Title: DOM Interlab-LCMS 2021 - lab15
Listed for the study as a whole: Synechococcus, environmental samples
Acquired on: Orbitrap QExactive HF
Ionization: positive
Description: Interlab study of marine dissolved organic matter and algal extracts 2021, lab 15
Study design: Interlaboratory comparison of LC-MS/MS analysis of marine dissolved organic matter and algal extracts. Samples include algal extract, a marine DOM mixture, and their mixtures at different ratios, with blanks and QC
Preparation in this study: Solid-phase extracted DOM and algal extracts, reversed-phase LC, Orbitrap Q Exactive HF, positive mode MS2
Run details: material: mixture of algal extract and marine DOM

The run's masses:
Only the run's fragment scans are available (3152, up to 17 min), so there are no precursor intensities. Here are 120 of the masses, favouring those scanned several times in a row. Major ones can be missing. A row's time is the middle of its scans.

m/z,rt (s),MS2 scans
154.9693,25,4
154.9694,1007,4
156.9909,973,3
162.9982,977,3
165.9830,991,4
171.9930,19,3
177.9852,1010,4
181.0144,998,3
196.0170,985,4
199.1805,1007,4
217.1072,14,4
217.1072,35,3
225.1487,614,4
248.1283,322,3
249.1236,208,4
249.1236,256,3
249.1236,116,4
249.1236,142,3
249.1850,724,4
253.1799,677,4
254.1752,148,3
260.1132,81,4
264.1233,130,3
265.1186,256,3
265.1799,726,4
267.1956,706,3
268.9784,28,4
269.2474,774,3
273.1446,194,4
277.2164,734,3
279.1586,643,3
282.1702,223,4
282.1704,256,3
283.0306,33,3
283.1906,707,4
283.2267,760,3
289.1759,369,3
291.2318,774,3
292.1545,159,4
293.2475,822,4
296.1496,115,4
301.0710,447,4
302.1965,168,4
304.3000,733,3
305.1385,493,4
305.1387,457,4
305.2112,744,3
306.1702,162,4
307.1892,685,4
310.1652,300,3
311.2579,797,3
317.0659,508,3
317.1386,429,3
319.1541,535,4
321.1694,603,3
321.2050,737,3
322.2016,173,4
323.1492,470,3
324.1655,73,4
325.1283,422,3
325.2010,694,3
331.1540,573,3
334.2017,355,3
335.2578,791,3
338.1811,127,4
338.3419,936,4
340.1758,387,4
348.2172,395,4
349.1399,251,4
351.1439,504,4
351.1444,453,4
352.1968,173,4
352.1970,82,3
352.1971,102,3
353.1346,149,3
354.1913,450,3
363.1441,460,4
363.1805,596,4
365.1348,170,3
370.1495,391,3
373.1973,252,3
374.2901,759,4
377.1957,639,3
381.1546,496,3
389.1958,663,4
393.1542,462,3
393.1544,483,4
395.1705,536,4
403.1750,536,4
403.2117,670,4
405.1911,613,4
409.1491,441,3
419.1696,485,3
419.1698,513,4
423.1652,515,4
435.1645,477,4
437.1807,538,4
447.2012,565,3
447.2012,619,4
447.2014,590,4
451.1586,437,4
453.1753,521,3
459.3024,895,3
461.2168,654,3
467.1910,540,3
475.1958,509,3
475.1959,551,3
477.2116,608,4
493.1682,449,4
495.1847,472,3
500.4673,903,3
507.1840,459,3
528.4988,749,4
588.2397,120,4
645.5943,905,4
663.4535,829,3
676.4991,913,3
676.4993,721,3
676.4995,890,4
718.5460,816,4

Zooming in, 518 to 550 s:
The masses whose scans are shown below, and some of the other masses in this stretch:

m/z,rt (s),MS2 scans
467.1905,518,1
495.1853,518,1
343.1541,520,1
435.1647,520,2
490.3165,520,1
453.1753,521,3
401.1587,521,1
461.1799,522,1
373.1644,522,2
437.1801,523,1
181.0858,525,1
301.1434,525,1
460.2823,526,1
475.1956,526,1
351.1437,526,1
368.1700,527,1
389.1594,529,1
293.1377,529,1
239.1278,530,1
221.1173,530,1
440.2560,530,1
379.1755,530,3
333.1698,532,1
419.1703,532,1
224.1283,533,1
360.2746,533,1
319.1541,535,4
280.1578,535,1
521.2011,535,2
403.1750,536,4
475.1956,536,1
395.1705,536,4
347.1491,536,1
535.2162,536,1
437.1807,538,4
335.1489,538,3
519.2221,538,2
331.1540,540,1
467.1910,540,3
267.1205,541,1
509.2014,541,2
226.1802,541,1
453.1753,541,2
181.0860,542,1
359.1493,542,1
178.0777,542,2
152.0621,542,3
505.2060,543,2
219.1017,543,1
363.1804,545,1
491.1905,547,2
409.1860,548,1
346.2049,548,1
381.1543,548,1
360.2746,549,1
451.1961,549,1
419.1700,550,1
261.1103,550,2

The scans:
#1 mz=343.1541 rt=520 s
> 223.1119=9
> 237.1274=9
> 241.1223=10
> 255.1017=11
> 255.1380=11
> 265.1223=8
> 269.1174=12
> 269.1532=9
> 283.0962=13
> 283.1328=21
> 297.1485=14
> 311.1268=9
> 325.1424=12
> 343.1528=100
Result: Losses from the precursor: CH2O2 to 297.1485, C2H4O2 to 283.1328, C2H2O3 to 269.1532.

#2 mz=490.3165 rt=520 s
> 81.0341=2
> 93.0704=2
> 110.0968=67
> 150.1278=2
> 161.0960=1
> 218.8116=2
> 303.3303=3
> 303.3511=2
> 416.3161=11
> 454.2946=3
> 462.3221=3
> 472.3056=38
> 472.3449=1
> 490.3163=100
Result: The ion is C28H44NO6+. Confidence 1.00.
Fragment ions:
  110.0968 C7H12N+
  416.3161 C26H42NO3+ (loss of C2H2O3)
  490.3163 C28H44NO6+ (precursor)
Candidates for C28H43NO6 [M+H]+, with the chance of each:
  Borrelidin, CC1CC(C)CC(C)C(O)C(C#N)=CC=CCC(C2CCCC2C(=O)O)OC(=O)CC(O)C(C)C1 0.14
  other 0.86

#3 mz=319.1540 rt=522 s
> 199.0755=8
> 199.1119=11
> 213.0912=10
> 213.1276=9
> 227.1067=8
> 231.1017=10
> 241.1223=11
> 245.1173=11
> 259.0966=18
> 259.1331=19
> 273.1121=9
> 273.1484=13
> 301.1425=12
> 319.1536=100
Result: The ion is C18H23O5+. Confidence 0.98.
Fragment ions:
  199.0755 C13H11O2+ (loss of C5H12O3)
  199.1119 C14H15O+ (loss of C4H8O4)
  213.0912 C14H13O2+ (loss of C4H10O3)
  213.1276 C15H17O+ (loss of C3H6O4)
  227.1067 C15H15O2+ (loss of C3H8O3)
  231.1017 C14H15O3+ (loss of C4H8O2)
  241.1223 C16H17O2+ (loss of C2H6O3)
  245.1173 C15H17O3+ (loss of C3H6O2)
  259.0966 C15H15O4+ (loss of C3H8O)
  259.1331 C16H19O3+ (loss of C2H4O2)
  273.1121 C16H17O4+ (loss of C2H6O)
  273.1484 C17H21O3+ (loss of CH2O2)
  319.1536 C18H23O5+ (precursor)

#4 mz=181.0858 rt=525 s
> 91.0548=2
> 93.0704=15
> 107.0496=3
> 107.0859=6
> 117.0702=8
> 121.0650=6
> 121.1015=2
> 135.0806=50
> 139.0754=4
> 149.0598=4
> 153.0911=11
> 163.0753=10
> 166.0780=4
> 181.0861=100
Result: Level 3: related to the [M+H-H2O]+ ion of 3,4-dihydroxyphenylglycol, OCC(O)c1ccc(O)c(O)c1, with +C2H4 (+28.0313 Da). (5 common, 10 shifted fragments) That gives C10H13O3+. The scaffold is a hypothesis.
Fragment ions:
  93.0704 C7H9+ (loss of C3H4O3)
  107.0496 C7H7O+ (loss of C3H6O2)
  107.0859 C8H11+ (loss of C2H2O3)
  121.0650 C8H9O+ (loss of C2H4O2)
  135.0806 C9H11O+ (loss of CH2O2)
  139.0754 C8H11O2+ (loss of C2H2O)
  153.0911 C9H13O2+ (loss of CO)
  163.0753 C10H11O2+ (loss of H2O)
  181.0861 C10H13O3+ (precursor)

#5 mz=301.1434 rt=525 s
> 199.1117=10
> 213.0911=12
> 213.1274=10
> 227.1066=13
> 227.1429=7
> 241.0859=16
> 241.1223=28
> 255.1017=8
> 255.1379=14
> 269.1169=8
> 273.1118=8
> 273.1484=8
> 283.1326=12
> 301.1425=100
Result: The ion is C18H21O4+. Possibly formed in the source. Confidence 1.00.
Fragment ions:
  199.1117 C14H15O+ (loss of C4H6O3)
  213.0911 C14H13O2+ (loss of C4H8O2)
  213.1274 C15H17O+ (loss of C3H4O3)
  227.1066 C15H15O2+ (loss of C3H6O2)
  227.1429 C16H19O+ (loss of C2H2O3)
  241.0859 C15H13O3+ (loss of C3H8O)
  241.1223 C16H17O2+ (loss of C2H4O2)
  255.1017 C16H15O3+ (loss of C2H6O)
  255.1379 C17H19O2+ (loss of CH2O2)
  273.1484 C17H21O3+ (loss of CO)
  301.1425 C18H21O4+ (precursor)

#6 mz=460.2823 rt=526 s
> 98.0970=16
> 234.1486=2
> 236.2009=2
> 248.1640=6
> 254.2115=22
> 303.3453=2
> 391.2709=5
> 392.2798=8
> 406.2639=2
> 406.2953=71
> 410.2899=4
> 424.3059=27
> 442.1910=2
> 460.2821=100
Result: Losses from the precursor: HCl to 424.3059. Fragments with one fitting formula: 98.0970 C6H12N+.

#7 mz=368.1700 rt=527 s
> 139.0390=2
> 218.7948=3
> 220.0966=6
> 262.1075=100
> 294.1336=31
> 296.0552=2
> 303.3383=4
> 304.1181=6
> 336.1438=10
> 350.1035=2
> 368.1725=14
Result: The ion is C18H26NO7+. Confidence 1.00.
Fragment ions:
  220.0966 C12H14NO3+ (loss of C6H12O4)
  262.1075 C14H16NO4+ (loss of C4H10O3)
  294.1336 C15H20NO5+ (loss of C3H6O2)
  304.1181 C16H18NO5+
  368.1725 C18H26NO7+ (precursor)

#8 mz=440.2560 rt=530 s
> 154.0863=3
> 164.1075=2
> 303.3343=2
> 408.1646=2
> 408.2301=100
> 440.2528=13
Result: Level 4: C23H38NO5P | [M+H]+.
Fragment ions:
  408.2301 C22H35NO4P+ (loss of CH4O)
  440.2528 C23H39NO5P+ (precursor)

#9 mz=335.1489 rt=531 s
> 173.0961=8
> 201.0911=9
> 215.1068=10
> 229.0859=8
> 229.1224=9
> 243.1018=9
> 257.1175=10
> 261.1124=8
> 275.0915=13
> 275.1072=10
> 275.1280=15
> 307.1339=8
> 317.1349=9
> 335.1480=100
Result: The ion is C18H23O6+. Confidence 0.99.
Fragment ions:
  173.0961 C12H13O+ (loss of C6H10O5)
  201.0911 C13H13O2+ (loss of C5H10O4)
  215.1068 C14H15O2+ (loss of C4H8O4)
  229.0859 C14H13O3+ (loss of C4H10O3)
  229.1224 C15H17O2+ (loss of C3H6O4)
  243.1018 C15H15O3+ (loss of C3H8O3)
  257.1175 C16H17O3+ (loss of C2H6O3)
  261.1124 C15H17O4+ (loss of C3H6O2)
  275.0915 C15H15O5+ (loss of C3H8O)
  275.1280 C16H19O4+ (loss of C2H4O2)
  335.1480 C18H23O6+ (precursor)

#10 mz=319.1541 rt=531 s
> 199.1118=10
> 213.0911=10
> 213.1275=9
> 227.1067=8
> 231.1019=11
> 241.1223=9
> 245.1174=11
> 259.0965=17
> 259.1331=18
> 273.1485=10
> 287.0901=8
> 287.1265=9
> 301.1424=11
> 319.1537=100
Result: The ion is C18H23O5+. Confidence 0.99.
Fragment ions:
  199.1118 C14H15O+ (loss of C4H8O4)
  213.0911 C14H13O2+ (loss of C4H10O3)
  213.1275 C15H17O+ (loss of C3H6O4)
  227.1067 C15H15O2+ (loss of C3H8O3)
  231.1019 C14H15O3+ (loss of C4H8O2)
  241.1223 C16H17O2+ (loss of C2H6O3)
  245.1174 C15H17O3+ (loss of C3H6O2)
  259.0965 C15H15O4+ (loss of C3H8O)
  259.1331 C16H19O3+ (loss of C2H4O2)
  273.1485 C17H21O3+ (loss of CH2O2)
  319.1537 C18H23O5+ (precursor)

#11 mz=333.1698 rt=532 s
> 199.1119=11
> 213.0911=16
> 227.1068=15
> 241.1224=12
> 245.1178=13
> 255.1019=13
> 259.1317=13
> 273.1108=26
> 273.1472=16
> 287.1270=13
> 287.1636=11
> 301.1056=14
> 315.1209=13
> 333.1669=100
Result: Unassigned.

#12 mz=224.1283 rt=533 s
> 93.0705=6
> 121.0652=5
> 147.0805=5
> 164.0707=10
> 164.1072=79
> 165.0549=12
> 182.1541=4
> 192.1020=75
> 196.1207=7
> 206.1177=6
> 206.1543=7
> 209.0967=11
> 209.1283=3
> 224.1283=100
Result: The ion is C12H18NO3+. Confidence 1.00.
Fragment ions:
  93.0705 C7H9+ (loss of C5H9NO3)
  121.0652 C8H9O+ (loss of C4H9NO2)
  147.0805 C10H11O+ (loss of C2H7NO2)
  164.0707 C9H10NO2+ (loss of C3H8O)
  164.1072 C10H14NO+ (loss of C2H4O2)
  165.0549 C9H9O3+ (loss of C3H9N)
  192.1020 C11H14NO2+ (loss of CH4O)
  206.1177 C12H16NO2+ (loss of H2O)
  224.1283 C12H18NO3+ (precursor)

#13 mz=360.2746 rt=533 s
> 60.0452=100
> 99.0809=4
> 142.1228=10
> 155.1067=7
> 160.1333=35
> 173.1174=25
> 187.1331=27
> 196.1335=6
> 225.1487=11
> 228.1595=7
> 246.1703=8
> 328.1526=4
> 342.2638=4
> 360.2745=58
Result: Ion C19H38NO5+, likely [M+H]+ of C19H37NO5; structure open. Confidence 0.85.
Fragment ions:
  60.0452 C2H6NO+
  99.0809 C6H11O+
  142.1228 C8H16NO+
  155.1067 C9H15O2+
  160.1333 C8H18NO2+
  173.1174 C9H17O3+ (loss of C10H21NO2)
  187.1331 C10H19O3+ (loss of C9H19NO2)
  196.1335 C11H18NO2+
  228.1595 C12H22NO3+ (loss of C7H16O2)
  246.1703 C12H24NO4+ (loss of C7H14O)
  360.2745 C19H38NO5+ (precursor)

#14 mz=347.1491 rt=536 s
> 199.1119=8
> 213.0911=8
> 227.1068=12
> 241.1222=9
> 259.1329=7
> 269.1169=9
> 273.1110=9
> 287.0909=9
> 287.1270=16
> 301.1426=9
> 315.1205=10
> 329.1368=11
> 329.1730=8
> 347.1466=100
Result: Unassigned.

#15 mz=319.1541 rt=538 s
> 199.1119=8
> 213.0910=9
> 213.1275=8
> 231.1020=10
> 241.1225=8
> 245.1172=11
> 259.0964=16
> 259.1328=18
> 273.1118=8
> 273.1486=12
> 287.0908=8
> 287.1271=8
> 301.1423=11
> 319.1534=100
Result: The ion is C18H23O5+. Confidence 0.99.
Fragment ions:
  199.1119 C14H15O+ (loss of C4H8O4)
  213.0910 C14H13O2+ (loss of C4H10O3)
  213.1275 C15H17O+ (loss of C3H6O4)
  231.1020 C14H15O3+ (loss of C4H8O2)
  241.1225 C16H17O2+ (loss of C2H6O3)
  245.1172 C15H17O3+ (loss of C3H6O2)
  259.0964 C15H15O4+ (loss of C3H8O)
  259.1328 C16H19O3+ (loss of C2H4O2)
  273.1486 C17H21O3+ (loss of CH2O2)
  319.1534 C18H23O5+ (precursor)

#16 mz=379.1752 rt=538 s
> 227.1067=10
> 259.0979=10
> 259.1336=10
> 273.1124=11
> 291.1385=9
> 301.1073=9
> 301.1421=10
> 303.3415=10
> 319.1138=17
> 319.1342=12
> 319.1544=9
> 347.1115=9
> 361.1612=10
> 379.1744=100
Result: Ion C20H27O7+, likely [M+H]+ of C20H26O7; structure open. Confidence 0.83.
Fragment ions:
  227.1067 C15H15O2+ (loss of C5H12O5)
  259.0979 C15H15O4+ (loss of C5H12O3)
  259.1336 C16H19O3+ (loss of C4H8O4)
  273.1124 C16H17O4+ (loss of C4H10O3)
  301.1073 C17H17O5+
  319.1544 C18H23O5+ (loss of C2H4O2)
  379.1744 C20H27O7+ (precursor)

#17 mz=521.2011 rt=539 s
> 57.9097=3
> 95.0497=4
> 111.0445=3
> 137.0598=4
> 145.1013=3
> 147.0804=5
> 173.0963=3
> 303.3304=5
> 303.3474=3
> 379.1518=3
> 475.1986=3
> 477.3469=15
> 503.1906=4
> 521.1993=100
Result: Fragments with one fitting formula: 147.0804 C10H11O+, 145.1013 C11H13+, 111.0445 C6H7O2+, 95.0497 C6H7O+.

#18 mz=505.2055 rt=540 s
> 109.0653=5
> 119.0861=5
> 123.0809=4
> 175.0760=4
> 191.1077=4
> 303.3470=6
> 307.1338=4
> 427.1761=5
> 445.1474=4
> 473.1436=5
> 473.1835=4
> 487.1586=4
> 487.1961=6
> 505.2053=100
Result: Best ion formula, uncertain: C26H33O10+. A better scan would help confirm this. Confidence 0.76.
Fragment ions:
  109.0653 C7H9O+
  119.0861 C9H11+
  123.0809 C8H11O+
  175.0760 C11H11O2+
  191.1077 C12H15O2+
  307.1338 C20H19O3+ (loss of C6H14O7)
  427.1761 C24H27O7+ (loss of C2H6O3)
  505.2053 C26H33O10+ (precursor)

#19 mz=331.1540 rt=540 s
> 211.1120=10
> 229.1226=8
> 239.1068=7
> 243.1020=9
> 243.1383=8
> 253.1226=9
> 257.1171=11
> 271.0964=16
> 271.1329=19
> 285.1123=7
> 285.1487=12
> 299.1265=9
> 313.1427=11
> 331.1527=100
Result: Losses from the precursor: CH2O2 to 285.1487, C2H6O to 285.1123, C2H4O2 to 271.1329.

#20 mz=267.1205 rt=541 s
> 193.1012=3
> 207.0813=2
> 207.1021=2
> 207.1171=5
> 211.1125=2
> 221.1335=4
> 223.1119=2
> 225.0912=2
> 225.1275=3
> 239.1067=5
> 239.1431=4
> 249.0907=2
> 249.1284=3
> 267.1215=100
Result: Likely calcium adduct ion: CaC12H23N2S+. Confidence 0.60.

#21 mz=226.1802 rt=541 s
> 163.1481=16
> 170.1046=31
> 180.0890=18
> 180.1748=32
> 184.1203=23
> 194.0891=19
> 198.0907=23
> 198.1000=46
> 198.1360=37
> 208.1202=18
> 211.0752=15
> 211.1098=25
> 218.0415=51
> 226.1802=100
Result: Best ion formula, uncertain: C13H24NO2+.

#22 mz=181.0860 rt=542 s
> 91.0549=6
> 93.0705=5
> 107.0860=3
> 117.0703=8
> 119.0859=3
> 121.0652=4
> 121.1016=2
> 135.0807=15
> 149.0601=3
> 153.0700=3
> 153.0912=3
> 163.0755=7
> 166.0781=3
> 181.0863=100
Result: The ion is C10H13O3+. Confidence 1.00.
Fragment ions:
  91.0549 C7H7+ (loss of C3H6O3)
  93.0705 C7H9+ (loss of C3H4O3)
  107.0860 C8H11+ (loss of C2H2O3)
  117.0703 C9H9+ (loss of CH2O2 + H2O)
  119.0859 C9H11+ (loss of CH2O3)
  121.0652 C8H9O+ (loss of C2H4O2)
  135.0807 C9H11O+ (loss of CH2O2)
  149.0601 C9H9O2+ (loss of CH4O)
  153.0912 C9H13O2+ (loss of CO)
  163.0755 C10H11O2+ (loss of H2O)
  181.0863 C10H13O3+ (precursor)

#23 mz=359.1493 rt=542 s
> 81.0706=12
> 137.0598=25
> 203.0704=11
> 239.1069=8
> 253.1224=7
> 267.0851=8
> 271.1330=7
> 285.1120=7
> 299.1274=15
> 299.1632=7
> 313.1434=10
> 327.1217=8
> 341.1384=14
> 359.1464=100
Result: Fragments with one fitting formula: 81.0706 C6H9+.

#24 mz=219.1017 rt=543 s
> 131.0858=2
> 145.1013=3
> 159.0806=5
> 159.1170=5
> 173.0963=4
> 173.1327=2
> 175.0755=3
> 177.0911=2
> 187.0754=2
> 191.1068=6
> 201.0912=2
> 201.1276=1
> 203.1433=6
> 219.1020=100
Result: The ion is C13H15O3+. Confidence 1.00.
Fragment ions:
  131.0858 C10H11+ (loss of C3H4O3)
  145.1013 C11H13+ (loss of C2H2O3)
  159.0806 C11H11O+ (loss of C2H4O2)
  173.0963 C12H13O+ (loss of CH2O2)
  175.0755 C11H11O2+ (loss of C2H4O)
  177.0911 C11H13O2+ (loss of C2H2O)
  187.0754 C12H11O2+ (loss of CH4O)
  191.1068 C12H15O2+ (loss of CO)
  201.0912 C13H13O2+ (loss of H2O)
  219.1020 C13H15O3+ (precursor)

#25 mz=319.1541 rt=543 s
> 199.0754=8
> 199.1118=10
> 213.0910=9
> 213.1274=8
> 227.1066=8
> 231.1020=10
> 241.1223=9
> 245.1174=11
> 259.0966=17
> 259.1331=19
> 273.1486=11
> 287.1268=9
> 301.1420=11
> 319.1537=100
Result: The ion is C18H23O5+. Confidence 0.99.
Fragment ions:
  199.0754 C13H11O2+ (loss of C5H12O3)
  199.1118 C14H15O+ (loss of C4H8O4)
  213.0910 C14H13O2+ (loss of C4H10O3)
  213.1274 C15H17O+ (loss of C3H6O4)
  227.1066 C15H15O2+ (loss of C3H8O3)
  231.1020 C14H15O3+ (loss of C4H8O2)
  241.1223 C16H17O2+ (loss of C2H6O3)
  245.1174 C15H17O3+ (loss of C3H6O2)
  259.0966 C15H15O4+ (loss of C3H8O)
  259.1331 C16H19O3+ (loss of C2H4O2)
  273.1486 C17H21O3+ (loss of CH2O2)
  319.1537 C18H23O5+ (precursor)

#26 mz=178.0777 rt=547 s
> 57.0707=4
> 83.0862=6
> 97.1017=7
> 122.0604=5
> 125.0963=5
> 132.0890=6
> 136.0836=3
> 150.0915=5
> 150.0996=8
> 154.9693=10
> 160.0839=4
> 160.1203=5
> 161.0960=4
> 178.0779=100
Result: No confident match or formula.

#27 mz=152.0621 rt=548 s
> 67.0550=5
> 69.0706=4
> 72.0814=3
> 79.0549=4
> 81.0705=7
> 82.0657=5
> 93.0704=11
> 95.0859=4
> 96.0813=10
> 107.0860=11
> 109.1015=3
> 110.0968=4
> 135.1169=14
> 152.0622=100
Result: Fragments with one fitting formula: 72.0814 C4H10N+.

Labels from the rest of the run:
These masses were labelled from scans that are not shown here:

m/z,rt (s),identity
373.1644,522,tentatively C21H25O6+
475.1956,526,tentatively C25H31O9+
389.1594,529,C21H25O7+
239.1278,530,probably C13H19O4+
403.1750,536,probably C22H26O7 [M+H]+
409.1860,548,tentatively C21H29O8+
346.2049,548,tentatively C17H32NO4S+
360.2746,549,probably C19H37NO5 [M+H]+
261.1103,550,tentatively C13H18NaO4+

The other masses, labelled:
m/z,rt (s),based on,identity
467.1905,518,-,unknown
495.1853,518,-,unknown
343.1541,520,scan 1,unknown
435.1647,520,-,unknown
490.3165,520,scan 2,C28H44NO6+
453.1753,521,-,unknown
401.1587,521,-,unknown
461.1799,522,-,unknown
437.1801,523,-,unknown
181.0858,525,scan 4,C10H13O3+
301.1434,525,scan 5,C18H21O4+
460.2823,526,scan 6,unknown
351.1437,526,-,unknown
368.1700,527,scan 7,C18H26NO7+
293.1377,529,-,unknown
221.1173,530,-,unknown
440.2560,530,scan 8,probably C23H38NO5P [M+H]+
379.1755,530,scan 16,probably C20H26O7 [M+H]+
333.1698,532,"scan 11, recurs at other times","unknown (perhaps background, or a peak's tail)"
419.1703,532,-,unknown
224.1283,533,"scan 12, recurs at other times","C12H18NO3+ (perhaps background, or a peak's tail)"
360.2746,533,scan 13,probably C19H37NO5 [M+H]+
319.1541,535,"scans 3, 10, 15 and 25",C18H23O5+
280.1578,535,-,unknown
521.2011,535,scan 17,unknown
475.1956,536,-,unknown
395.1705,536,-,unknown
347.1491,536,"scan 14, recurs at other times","unknown (perhaps background, or a peak's tail)"
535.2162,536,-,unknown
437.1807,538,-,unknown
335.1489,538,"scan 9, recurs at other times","C18H23O6+ (perhaps background, or a peak's tail)"
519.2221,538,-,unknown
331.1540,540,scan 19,unknown
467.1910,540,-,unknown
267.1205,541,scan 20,probably a calcium adduct ion
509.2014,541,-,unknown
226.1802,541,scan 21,tentatively C13H24NO2+
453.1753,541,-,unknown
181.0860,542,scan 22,C10H13O3+
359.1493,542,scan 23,unknown
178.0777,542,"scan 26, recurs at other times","unknown (perhaps background, or a peak's tail)"
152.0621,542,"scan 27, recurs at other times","unknown (perhaps background, or a peak's tail)"
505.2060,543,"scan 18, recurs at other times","tentatively C26H33O10+ (perhaps background, or a peak's tail)"
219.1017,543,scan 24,C13H15O3+
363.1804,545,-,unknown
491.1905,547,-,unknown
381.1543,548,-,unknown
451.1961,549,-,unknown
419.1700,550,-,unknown